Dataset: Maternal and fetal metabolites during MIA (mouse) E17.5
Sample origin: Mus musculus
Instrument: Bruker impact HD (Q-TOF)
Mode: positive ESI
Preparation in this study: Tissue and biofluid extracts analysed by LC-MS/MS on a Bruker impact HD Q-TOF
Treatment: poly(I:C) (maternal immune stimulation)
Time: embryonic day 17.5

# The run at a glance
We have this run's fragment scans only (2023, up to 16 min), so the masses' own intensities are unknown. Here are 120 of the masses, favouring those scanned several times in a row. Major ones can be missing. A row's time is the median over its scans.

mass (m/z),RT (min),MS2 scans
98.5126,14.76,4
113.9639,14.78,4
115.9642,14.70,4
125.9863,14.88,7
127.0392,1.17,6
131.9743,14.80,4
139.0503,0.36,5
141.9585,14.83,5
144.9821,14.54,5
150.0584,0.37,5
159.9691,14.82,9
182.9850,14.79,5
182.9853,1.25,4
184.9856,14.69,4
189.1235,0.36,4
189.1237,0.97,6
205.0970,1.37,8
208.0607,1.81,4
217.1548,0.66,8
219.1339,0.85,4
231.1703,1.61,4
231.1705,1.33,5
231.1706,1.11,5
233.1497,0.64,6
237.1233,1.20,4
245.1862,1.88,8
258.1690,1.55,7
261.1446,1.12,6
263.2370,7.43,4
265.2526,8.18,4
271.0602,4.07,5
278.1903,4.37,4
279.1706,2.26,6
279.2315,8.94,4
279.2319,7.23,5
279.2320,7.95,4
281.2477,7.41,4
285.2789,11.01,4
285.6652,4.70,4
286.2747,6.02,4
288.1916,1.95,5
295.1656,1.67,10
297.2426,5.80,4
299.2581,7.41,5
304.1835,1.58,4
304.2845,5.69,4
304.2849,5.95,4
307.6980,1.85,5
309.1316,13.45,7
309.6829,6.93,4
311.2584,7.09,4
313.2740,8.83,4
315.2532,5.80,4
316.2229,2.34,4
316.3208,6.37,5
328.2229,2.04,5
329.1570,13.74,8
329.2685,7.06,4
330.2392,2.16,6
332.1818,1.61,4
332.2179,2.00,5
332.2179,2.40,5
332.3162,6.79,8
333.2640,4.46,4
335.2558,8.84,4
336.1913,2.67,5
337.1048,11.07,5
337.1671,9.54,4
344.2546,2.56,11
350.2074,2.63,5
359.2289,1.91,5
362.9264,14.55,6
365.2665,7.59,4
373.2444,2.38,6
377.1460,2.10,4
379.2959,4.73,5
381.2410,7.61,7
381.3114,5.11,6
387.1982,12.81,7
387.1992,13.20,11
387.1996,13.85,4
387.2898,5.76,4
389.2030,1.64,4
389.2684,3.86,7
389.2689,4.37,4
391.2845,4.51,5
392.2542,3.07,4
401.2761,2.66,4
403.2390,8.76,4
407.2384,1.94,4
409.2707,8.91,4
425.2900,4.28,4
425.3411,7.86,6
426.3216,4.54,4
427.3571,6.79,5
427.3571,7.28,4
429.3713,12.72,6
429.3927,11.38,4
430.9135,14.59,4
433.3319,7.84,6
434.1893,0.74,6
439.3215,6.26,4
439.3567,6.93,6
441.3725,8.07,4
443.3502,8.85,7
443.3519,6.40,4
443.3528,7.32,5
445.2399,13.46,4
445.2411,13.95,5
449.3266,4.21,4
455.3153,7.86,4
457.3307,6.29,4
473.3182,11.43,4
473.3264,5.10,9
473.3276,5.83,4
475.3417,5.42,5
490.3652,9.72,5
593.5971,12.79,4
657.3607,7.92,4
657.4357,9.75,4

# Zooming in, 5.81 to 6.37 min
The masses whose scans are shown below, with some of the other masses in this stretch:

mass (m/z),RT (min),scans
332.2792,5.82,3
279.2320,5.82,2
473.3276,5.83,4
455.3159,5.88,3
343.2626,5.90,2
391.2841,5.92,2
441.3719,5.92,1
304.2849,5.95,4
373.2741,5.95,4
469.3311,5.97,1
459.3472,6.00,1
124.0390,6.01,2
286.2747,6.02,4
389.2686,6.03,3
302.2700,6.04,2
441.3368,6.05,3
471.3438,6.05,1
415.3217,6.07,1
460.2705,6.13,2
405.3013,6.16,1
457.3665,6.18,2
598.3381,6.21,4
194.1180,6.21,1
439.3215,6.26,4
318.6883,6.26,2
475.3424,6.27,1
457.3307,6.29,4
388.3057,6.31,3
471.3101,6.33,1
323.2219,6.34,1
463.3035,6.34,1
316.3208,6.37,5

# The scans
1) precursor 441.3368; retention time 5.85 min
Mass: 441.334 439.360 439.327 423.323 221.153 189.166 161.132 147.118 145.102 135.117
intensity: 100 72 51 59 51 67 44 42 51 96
Ion formula C29H45O3+; adduct and structure open. Some main peaks are unassigned, so the spectrum may be mixed.

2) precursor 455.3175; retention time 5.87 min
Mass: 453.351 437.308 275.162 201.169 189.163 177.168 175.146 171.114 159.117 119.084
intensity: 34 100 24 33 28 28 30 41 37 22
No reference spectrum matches. No formula scored well. Precursor loses H2O to 437.308. By mass alone: 159.117 C12H15+.

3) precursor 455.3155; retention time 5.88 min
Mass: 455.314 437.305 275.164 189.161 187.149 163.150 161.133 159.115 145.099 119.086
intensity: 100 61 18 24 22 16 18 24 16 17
Ion formula C29H43O4+; adduct and structure open.
Fragment ions: 119.086 = C9H11+; 161.133 = C12H17+; 187.149 = C14H19+; 275.164 = C17H23O3+; 437.305 = C29H41O3+; 455.314 = C29H43O4+ (precursor)

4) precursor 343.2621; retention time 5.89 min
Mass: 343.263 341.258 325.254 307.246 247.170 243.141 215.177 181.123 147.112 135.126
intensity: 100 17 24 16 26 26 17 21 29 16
Ion formula C23H35O2+; adduct and structure open. This scan alone may not settle the call.

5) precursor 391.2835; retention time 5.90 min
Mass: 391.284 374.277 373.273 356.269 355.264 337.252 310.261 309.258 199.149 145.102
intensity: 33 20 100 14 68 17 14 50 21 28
Tentative: 12-Ketolithocholic acid (C24H38O4, [M+H]+), CC(CCC(=O)O)C1CCC2C3CCC4CC(O)CCC4(C)C3CC(=O)C12C, or a close isomer. Belongs to Lipids and lipid-like molecules > Steroids and steroid derivatives.
Fragment ions: 145.102 = C11H13+; 199.149 = C15H19+; 309.258 = C23H33+; 337.252 = C24H33O+; 355.264 = C24H35O2+; 373.273 = C24H37O3+; 391.284 = C24H39O4+ (precursor)

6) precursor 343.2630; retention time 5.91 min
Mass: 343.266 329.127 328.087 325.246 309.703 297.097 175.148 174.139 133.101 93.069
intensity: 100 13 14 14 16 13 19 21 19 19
Ion formula probably C23H35O2+.

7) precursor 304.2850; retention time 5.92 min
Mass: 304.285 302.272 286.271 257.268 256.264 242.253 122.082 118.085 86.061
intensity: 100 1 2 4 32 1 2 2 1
Tentatively N,N-bis(2-hydroxyethyl)tridecan-1-amine oxide, CCCCCCCCCCCCC[N+]([O-])(CCO)CCO or a related isomer (C17H37NO3, [M+H]+). Class: Organonitrogen compounds.
Possible structures for C17H37NO3 [M+H]+ (probability): 0.40 N,N-bis(2-hydroxyethyl)tridecan-1-amine oxide, CCCCCCCCCCCCC[N+]([O-])(CCO)CCO; 0.60 something else
Fragment ions: 122.082 = C4H12NO3+; 256.264 = C16H34NO+; 304.285 = C17H38NO3+ (precursor)

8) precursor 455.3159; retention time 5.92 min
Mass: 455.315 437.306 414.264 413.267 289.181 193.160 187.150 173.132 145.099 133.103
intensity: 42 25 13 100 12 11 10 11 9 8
Ion formula probably C29H43O4+.
Fragment ions: 133.103 = C10H13+; 173.132 = C13H17+; 193.160 = C13H21O+; 289.181 = C18H25O3+; 413.267 = C26H37O4+; 437.306 = C29H41O3+; 455.315 = C29H43O4+ (precursor)

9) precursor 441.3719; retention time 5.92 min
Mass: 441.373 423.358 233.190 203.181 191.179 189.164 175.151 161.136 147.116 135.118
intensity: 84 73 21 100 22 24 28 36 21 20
Ion formula C30H49O2+; adduct and structure open.

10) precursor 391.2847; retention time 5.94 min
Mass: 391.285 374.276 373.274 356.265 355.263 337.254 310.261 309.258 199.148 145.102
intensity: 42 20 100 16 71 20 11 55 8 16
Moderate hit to 12-Ketolithocholic acid, CC(CCC(=O)O)C1CCC2C3CCC4CC(O)CCC4(C)C3CC(=O)C12C; C24H38O4 as [M+H]+. The formula is firmer than the structure. (Steroids and steroid derivatives).
Fragment ions: 145.102 = C11H13+; 199.148 = C15H19+; 309.258 = C23H33+; 337.254 = C24H33O+; 355.263 = C24H35O2+; 373.274 = C24H37O3+; 391.285 = C24H39O4+ (precursor)

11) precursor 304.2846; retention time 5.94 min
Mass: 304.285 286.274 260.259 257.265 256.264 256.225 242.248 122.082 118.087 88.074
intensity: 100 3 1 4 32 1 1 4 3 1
Tentatively N,N-bis(2-hydroxyethyl)tridecan-1-amine oxide, CCCCCCCCCCCCC[N+]([O-])(CCO)CCO or a related isomer (C17H37NO3, [M+H]+). Class: Organonitrogen compounds.
Possible structures for C17H37NO3 [M+H]+ (probability): 0.40 N,N-bis(2-hydroxyethyl)tridecan-1-amine oxide, CCCCCCCCCCCCC[N+]([O-])(CCO)CCO; 0.60 something else
Fragment ions: 118.087 = C5H12NO2+; 122.082 = C4H12NO3+; 256.264 = C16H34NO+; 286.274 = C17H36NO2+; 304.285 = C17H38NO3+ (precursor)

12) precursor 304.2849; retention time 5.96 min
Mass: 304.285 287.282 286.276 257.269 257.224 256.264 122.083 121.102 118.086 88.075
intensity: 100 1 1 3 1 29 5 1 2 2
Tentatively N,N-bis(2-hydroxyethyl)tridecan-1-amine oxide, CCCCCCCCCCCCC[N+]([O-])(CCO)CCO or a related isomer (C17H37NO3, [M+H]+). Class: Organonitrogen compounds.
Possible structures for C17H37NO3 [M+H]+ (probability): 0.39 N,N-bis(2-hydroxyethyl)tridecan-1-amine oxide, CCCCCCCCCCCCC[N+]([O-])(CCO)CCO; 0.61 something else
Fragment ions: 88.075 = C4H10NO+; 118.086 = C5H12NO2+; 121.102 = C9H13+; 256.264 = C16H34NO+; 286.276 = C17H36NO2+; 304.285 = C17H38NO3+ (precursor)

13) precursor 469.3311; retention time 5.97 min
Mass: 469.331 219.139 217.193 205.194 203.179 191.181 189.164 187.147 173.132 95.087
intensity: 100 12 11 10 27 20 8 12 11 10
Ion formula C30H45O4+; adduct and structure open. Class: Prenol lipids.
Fragment ions: 173.132 = C13H17+; 187.147 = C14H19+; 189.164 = C14H21+; 191.181 = C14H23+; 203.179 = C15H23+; 205.194 = C15H25+; 219.139 = C14H19O2+; 469.331 = C30H45O4+ (precursor)

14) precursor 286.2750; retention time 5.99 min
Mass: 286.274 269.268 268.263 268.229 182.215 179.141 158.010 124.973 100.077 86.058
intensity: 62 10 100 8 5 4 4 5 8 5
C17H36NO2+; most likely C17H35NO2 as [M+H]+. No structure assigned. This scan alone may not settle the call.
Possible structures for C17H35NO2 [M+H]+ (probability): 0.09 3-dehydro-15-methylhexadecasphinganine, CC(C)CCCCCCCCCCCC(=O)C(N)CO; 0.03 3-hydroxy-N-methylhexadecanamide, CCCCCCCCCCCCCC(O)CC(=O)NC; 0.88 something else
Fragment ions: 100.077 = C5H10NO+; 268.263 = C17H34NO+; 286.274 = C17H36NO2+ (precursor)

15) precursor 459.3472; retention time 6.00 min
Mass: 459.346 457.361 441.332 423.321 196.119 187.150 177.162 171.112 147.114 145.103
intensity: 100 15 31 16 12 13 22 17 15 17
Ion formula C29H47O4+; adduct and structure open. This scan alone may not settle the call.

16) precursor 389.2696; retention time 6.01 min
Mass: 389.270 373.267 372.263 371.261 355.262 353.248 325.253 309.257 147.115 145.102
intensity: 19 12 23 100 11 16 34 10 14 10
Ion formula C24H37O4+; adduct and structure open. Class: Steroids and steroid derivatives.
Fragment ions: 145.102 = C11H13+; 309.257 = C23H33+; 325.253 = C23H33O+; 353.248 = C24H33O2+; 371.261 = C24H35O3+; 389.270 = C24H37O4+ (precursor)

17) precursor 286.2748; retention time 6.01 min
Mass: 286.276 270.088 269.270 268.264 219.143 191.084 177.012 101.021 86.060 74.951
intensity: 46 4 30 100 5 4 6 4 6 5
C17H36NO2+; most likely C17H35NO2 as [M+H]+. No structure assigned. This scan alone may not settle the call.
Fragment ions: 86.060 = C4H8NO+; 268.264 = C17H34NO+; 286.276 = C17H36NO2+ (precursor)

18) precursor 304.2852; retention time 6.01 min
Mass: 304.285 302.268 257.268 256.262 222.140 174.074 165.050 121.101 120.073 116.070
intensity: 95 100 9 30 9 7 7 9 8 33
Ion formula probably C17H38NO3+.

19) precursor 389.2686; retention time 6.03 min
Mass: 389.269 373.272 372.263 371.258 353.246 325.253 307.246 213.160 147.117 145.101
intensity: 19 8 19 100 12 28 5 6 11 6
Tentatively 3,12-Diketocholanic acid, CC(CCC(=O)O)C1CCC2C3CCC4CC(=O)CCC4(C)C3CC(=O)C12C or a related isomer (C24H36O4, [M+H]+). Class: Steroids and steroid derivatives.
Possible structures for C24H36O4 [M+H]+ (probability): 0.32 3,12-Diketocholanic acid, CC(CCC(=O)O)C1CCC2C3CCC4CC(=O)CCC4(C)C3CC(=O)C12C; 0.05 7,12-Dioxo-5beta-cholan-24-oic acid, CC(CCC(=O)O)C1CCC2C3C(=O)CC4CCCCC4(C)C3CC(=O)C12C; 0.63 something else
Fragment ions: 145.101 = C11H13+; 147.117 = C11H15+; 325.253 = C23H33O+; 353.246 = C24H33O2+; 371.258 = C24H35O3+; 389.269 = C24H37O4+ (precursor)

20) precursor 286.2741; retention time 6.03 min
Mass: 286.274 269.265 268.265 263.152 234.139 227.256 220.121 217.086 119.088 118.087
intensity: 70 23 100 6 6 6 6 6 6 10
C17H36NO2+; most likely C17H35NO2 as [M+H]+. No structure assigned.
Possible structures for C17H35NO2 [M+H]+ (probability): 0.13 3-dehydro-15-methylhexadecasphinganine, CC(C)CCCCCCCCCCCC(=O)C(N)CO; 0.87 something else
Fragment ions: 118.087 = C5H12NO2+; 268.265 = C17H34NO+; 286.274 = C17H36NO2+ (precursor)

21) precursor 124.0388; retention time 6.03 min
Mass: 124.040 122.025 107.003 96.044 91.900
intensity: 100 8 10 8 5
Ion formula probably C6H6NO2+.

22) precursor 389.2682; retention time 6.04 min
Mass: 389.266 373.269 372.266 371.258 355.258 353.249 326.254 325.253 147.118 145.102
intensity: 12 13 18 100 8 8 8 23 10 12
Tentatively 3,12-Diketocholanic acid, CC(CCC(=O)O)C1CCC2C3CCC4CC(=O)CCC4(C)C3CC(=O)C12C or a related isomer (C24H36O4, [M+H]+). Class: Steroids and steroid derivatives.
Possible structures for C24H36O4 [M+H]+ (probability): 0.32 3,12-Diketocholanic acid, CC(CCC(=O)O)C1CCC2C3CCC4CC(=O)CCC4(C)C3CC(=O)C12C; 0.05 7,12-Dioxo-5beta-cholan-24-oic acid, CC(CCC(=O)O)C1CCC2C3C(=O)CC4CCCCC4(C)C3CC(=O)C12C; 0.63 something else
Fragment ions: 145.102 = C11H13+; 325.253 = C23H33O+; 353.249 = C24H33O2+; 371.258 = C24H35O3+; 389.266 = C24H37O4+ (precursor)

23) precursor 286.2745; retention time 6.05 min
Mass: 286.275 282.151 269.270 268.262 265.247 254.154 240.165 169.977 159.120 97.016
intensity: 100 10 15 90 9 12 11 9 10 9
C17H36NO2+; most likely C17H35NO2 as [M+H]+. No structure assigned.
Fragment ions: 268.262 = C17H34NO+; 286.275 = C17H36NO2+ (precursor)

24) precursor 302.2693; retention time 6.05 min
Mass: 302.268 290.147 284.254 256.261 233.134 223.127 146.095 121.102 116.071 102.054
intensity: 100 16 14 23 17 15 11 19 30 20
Ion formula probably C17H36NO3+.

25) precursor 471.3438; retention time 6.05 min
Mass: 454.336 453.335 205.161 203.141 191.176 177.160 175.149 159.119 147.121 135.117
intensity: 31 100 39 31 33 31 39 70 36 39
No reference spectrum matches. No formula scored well. Precursor loses H2O to 453.335. By mass alone: 135.117 C10H15+.

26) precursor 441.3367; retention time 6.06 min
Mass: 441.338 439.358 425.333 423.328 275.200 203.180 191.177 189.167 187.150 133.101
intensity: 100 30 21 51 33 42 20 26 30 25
Ion formula C29H45O3+; adduct and structure open.

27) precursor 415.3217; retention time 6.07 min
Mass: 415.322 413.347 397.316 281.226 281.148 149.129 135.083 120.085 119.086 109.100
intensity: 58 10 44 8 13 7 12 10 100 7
Ion formula C27H43O3+; adduct and structure open.
Possible structures for C27H46O5 [M+H-2H2O]+ (probability): 0.10 CCC1C(O)C2C(CC(O)C3(C)C(C(C)CC(C)C(=O)O)CCC23)C2(C)CCC(O)CC12; 0.90 something else
Fragment ions: 109.100 = C8H13+; 119.086 = C9H11+; 281.226 = C21H29+; 415.322 = C27H43O3+ (precursor)

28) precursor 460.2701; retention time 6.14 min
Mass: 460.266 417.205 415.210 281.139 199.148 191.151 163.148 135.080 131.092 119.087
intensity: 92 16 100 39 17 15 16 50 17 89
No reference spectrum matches. No formula scored well. Precursor loses C2H7N to 415.210. By mass alone: 163.148 C12H19+.

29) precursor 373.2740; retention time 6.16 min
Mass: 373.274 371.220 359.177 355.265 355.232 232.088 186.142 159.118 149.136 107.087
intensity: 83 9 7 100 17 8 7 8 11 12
This mass peaks at the same time as that of scan 5, and the two masses fit one molecule, C24H38O4, as [M+H]+ there and [M+H-H2O]+ here. The ion is then C24H37O3+.
Fragment ions: 107.087 = C8H11+; 355.265 = C24H35O2+; 373.274 = C24H37O3+ (precursor)

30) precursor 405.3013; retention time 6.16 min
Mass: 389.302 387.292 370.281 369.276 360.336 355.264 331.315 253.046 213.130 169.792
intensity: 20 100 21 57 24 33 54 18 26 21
Ion formula probably C25H41O4+.

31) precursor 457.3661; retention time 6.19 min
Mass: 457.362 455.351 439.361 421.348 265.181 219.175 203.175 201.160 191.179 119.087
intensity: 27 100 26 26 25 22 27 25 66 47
Ion formula C30H49O3+; adduct and structure open. Class: Prenol lipids.
Possible structures for C30H48O3 [M+H]+ (probability): 0.18 Oleanolic acid, CC1(C)CCC2(C(=O)O)CCC3(C)C(=CCC4C5(C)CCC(O)C(C)(C)C5CCC43C)C2C1; 0.10 Ursolic acid, CC1CCC2(C(=O)O)CCC3(C)C(=CCC4C5(C)CCC(O)C(C)(C)C5CCC43C)C2C1C; 0.05 Katonic acid, CC1(C(=O)O)CCC2(C)CCC3(C)C(=CCC4C5(C)CCC(O)C(C)(C)C5CCC43C)C2C1; 0.67 something else
Fragment ions: 119.087 = C9H11+; 191.179 = C14H23+; 219.175 = C15H23O+; 265.181 = C16H25O3+; 421.348 = C30H45O+; 439.361 = C30H47O2+

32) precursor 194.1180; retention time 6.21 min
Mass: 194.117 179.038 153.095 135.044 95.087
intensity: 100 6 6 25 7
Ion formula C11H16NO2+; adduct and structure open.
Fragment ions: 135.044 = C8H7O2+; 194.117 = C11H16NO2+ (precursor)

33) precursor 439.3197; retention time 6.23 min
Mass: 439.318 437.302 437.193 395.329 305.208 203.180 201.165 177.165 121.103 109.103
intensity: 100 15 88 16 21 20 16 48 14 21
Ion formula probably C29H43O3+. This scan alone may not settle the call.

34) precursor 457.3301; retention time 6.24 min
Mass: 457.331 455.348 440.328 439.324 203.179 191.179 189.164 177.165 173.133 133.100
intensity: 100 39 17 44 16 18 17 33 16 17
Ion formula C29H45O4+; adduct and structure open.
Fragment ions: 133.100 = C10H13+; 173.133 = C13H17+; 177.165 = C13H21+; 189.164 = C14H21+; 191.179 = C14H23+; 203.179 = C15H23+; 439.324 = C29H43O3+; 457.331 = C29H45O4+ (precursor)

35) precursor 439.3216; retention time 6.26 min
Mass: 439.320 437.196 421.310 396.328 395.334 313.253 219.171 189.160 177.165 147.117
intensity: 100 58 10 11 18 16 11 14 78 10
Ion formula C29H43O3+; adduct and structure open.
Possible structures for C29H44O4 [M+H-H2O]+ (probability): 0.10 CC12CCC(C(=O)O)CC1C1=CC(=O)C3C4(C)CCC(O)C(C)(C)C4CCC3(C)C1(C)CC2; 0.09 CC(C)=CCCC1=C2C(CC3(C)C2CC(O)C2C4(C)CCC(O)C(C)C4CCC23C)OC1=O; 0.81 something else
Fragment ions: 147.117 = C11H15+; 177.165 = C13H21+; 313.253 = C22H33O+; 395.334 = C28H43O+; 421.310 = C29H41O2+; 439.320 = C29H43O3+ (precursor)

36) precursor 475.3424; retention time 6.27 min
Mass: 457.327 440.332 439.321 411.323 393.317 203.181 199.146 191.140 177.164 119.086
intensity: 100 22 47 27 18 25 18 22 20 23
Ion formula C29H47O5+; adduct and structure open.

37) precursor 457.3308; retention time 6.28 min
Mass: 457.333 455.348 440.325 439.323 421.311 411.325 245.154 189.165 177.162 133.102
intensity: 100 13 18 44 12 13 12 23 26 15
Ion formula C29H45O4+; adduct and structure open.
Fragment ions: 133.102 = C10H13+; 189.165 = C14H21+; 245.154 = C16H21O2+; 411.325 = C28H43O2+; 421.311 = C29H41O2+; 439.323 = C29H43O3+; 457.333 = C29H45O4+ (precursor)

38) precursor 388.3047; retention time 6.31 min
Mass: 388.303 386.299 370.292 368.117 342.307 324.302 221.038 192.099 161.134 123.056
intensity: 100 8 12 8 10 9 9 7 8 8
Ion formula probably C21H42NO5+. This scan alone may not settle the call.

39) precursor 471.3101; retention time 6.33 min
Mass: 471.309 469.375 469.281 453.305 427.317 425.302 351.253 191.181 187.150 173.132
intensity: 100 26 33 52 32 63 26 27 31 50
Ion formula C29H43O5+; adduct and structure open.

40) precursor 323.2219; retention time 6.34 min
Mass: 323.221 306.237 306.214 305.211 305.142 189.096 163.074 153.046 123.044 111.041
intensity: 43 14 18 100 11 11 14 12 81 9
C19H31O4+; most likely C19H30O4 as [M+H]+. No structure assigned.
Fragment ions: 123.044 = C7H7O2+; 305.211 = C19H29O3+; 323.221 = C19H31O4+ (precursor)

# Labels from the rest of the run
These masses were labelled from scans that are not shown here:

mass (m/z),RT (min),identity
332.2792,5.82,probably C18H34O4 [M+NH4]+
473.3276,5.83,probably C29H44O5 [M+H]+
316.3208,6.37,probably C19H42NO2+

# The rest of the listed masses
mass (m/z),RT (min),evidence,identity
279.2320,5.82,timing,probably [M+H-2H2O]+ of the molecule that gives 332.2792 (C18H34O4)
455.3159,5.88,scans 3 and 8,C29H43O4+
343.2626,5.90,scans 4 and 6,probably C23H35O2+
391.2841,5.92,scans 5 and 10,"tentatively 12-Ketolithocholic acid or an isomer, C24H38O4 [M+H]+"
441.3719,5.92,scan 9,probably C30H49O2+
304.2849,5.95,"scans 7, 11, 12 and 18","tentatively N,N-bis(2-hydroxyethyl)tridecan-1-amine oxide or an isomer, C17H37NO3 [M+H]+, usually a lab contaminant"
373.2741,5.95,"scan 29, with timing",probably [M+H-H2O]+ of the molecule that gives 391.2841 (tentatively 12-Ketolithocholic acid or an isomer)
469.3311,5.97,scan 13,C30H45O4+
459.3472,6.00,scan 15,probably C29H47O4+
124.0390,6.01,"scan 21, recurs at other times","tentatively C6H6NO2+ (perhaps background, or a peak's tail)"
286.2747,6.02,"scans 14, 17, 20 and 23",probably C17H35NO2 [M+H]+
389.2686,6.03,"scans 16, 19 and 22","tentatively 3,12-Diketocholanic acid or an isomer, C24H36O4 [M+H]+"
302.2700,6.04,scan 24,tentatively C17H36NO3+
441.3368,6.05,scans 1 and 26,probably C29H45O3+ (the spectrum may be mixed)
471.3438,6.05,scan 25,unknown
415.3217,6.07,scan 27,C27H43O3+
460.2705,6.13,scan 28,unknown
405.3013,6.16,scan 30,tentatively C25H41O4+
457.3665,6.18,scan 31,C30H49O3+
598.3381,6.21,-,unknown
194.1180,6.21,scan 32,C11H16NO2+
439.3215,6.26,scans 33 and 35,tentatively C29H43O3+
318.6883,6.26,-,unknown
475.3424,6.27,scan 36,probably C29H47O5+
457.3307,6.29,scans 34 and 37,C29H45O4+
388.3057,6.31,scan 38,tentatively C21H42NO5+
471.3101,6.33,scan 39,probably C29H43O5+
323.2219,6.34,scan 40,probably C19H30O4 [M+H]+
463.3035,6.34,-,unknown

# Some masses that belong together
- At 5.82 min, 2 masses probably come from one molecule, C18H34O4: 332.2792 [M+NH4]+ and 279.2320 [M+H-2H2O]+.
- At 5.92 min, 2 masses probably come from one molecule, tentatively 12-Ketolithocholic acid or an isomer (C24H38O4): 391.2841 [M+H]+ and 373.2741 [M+H-H2O]+.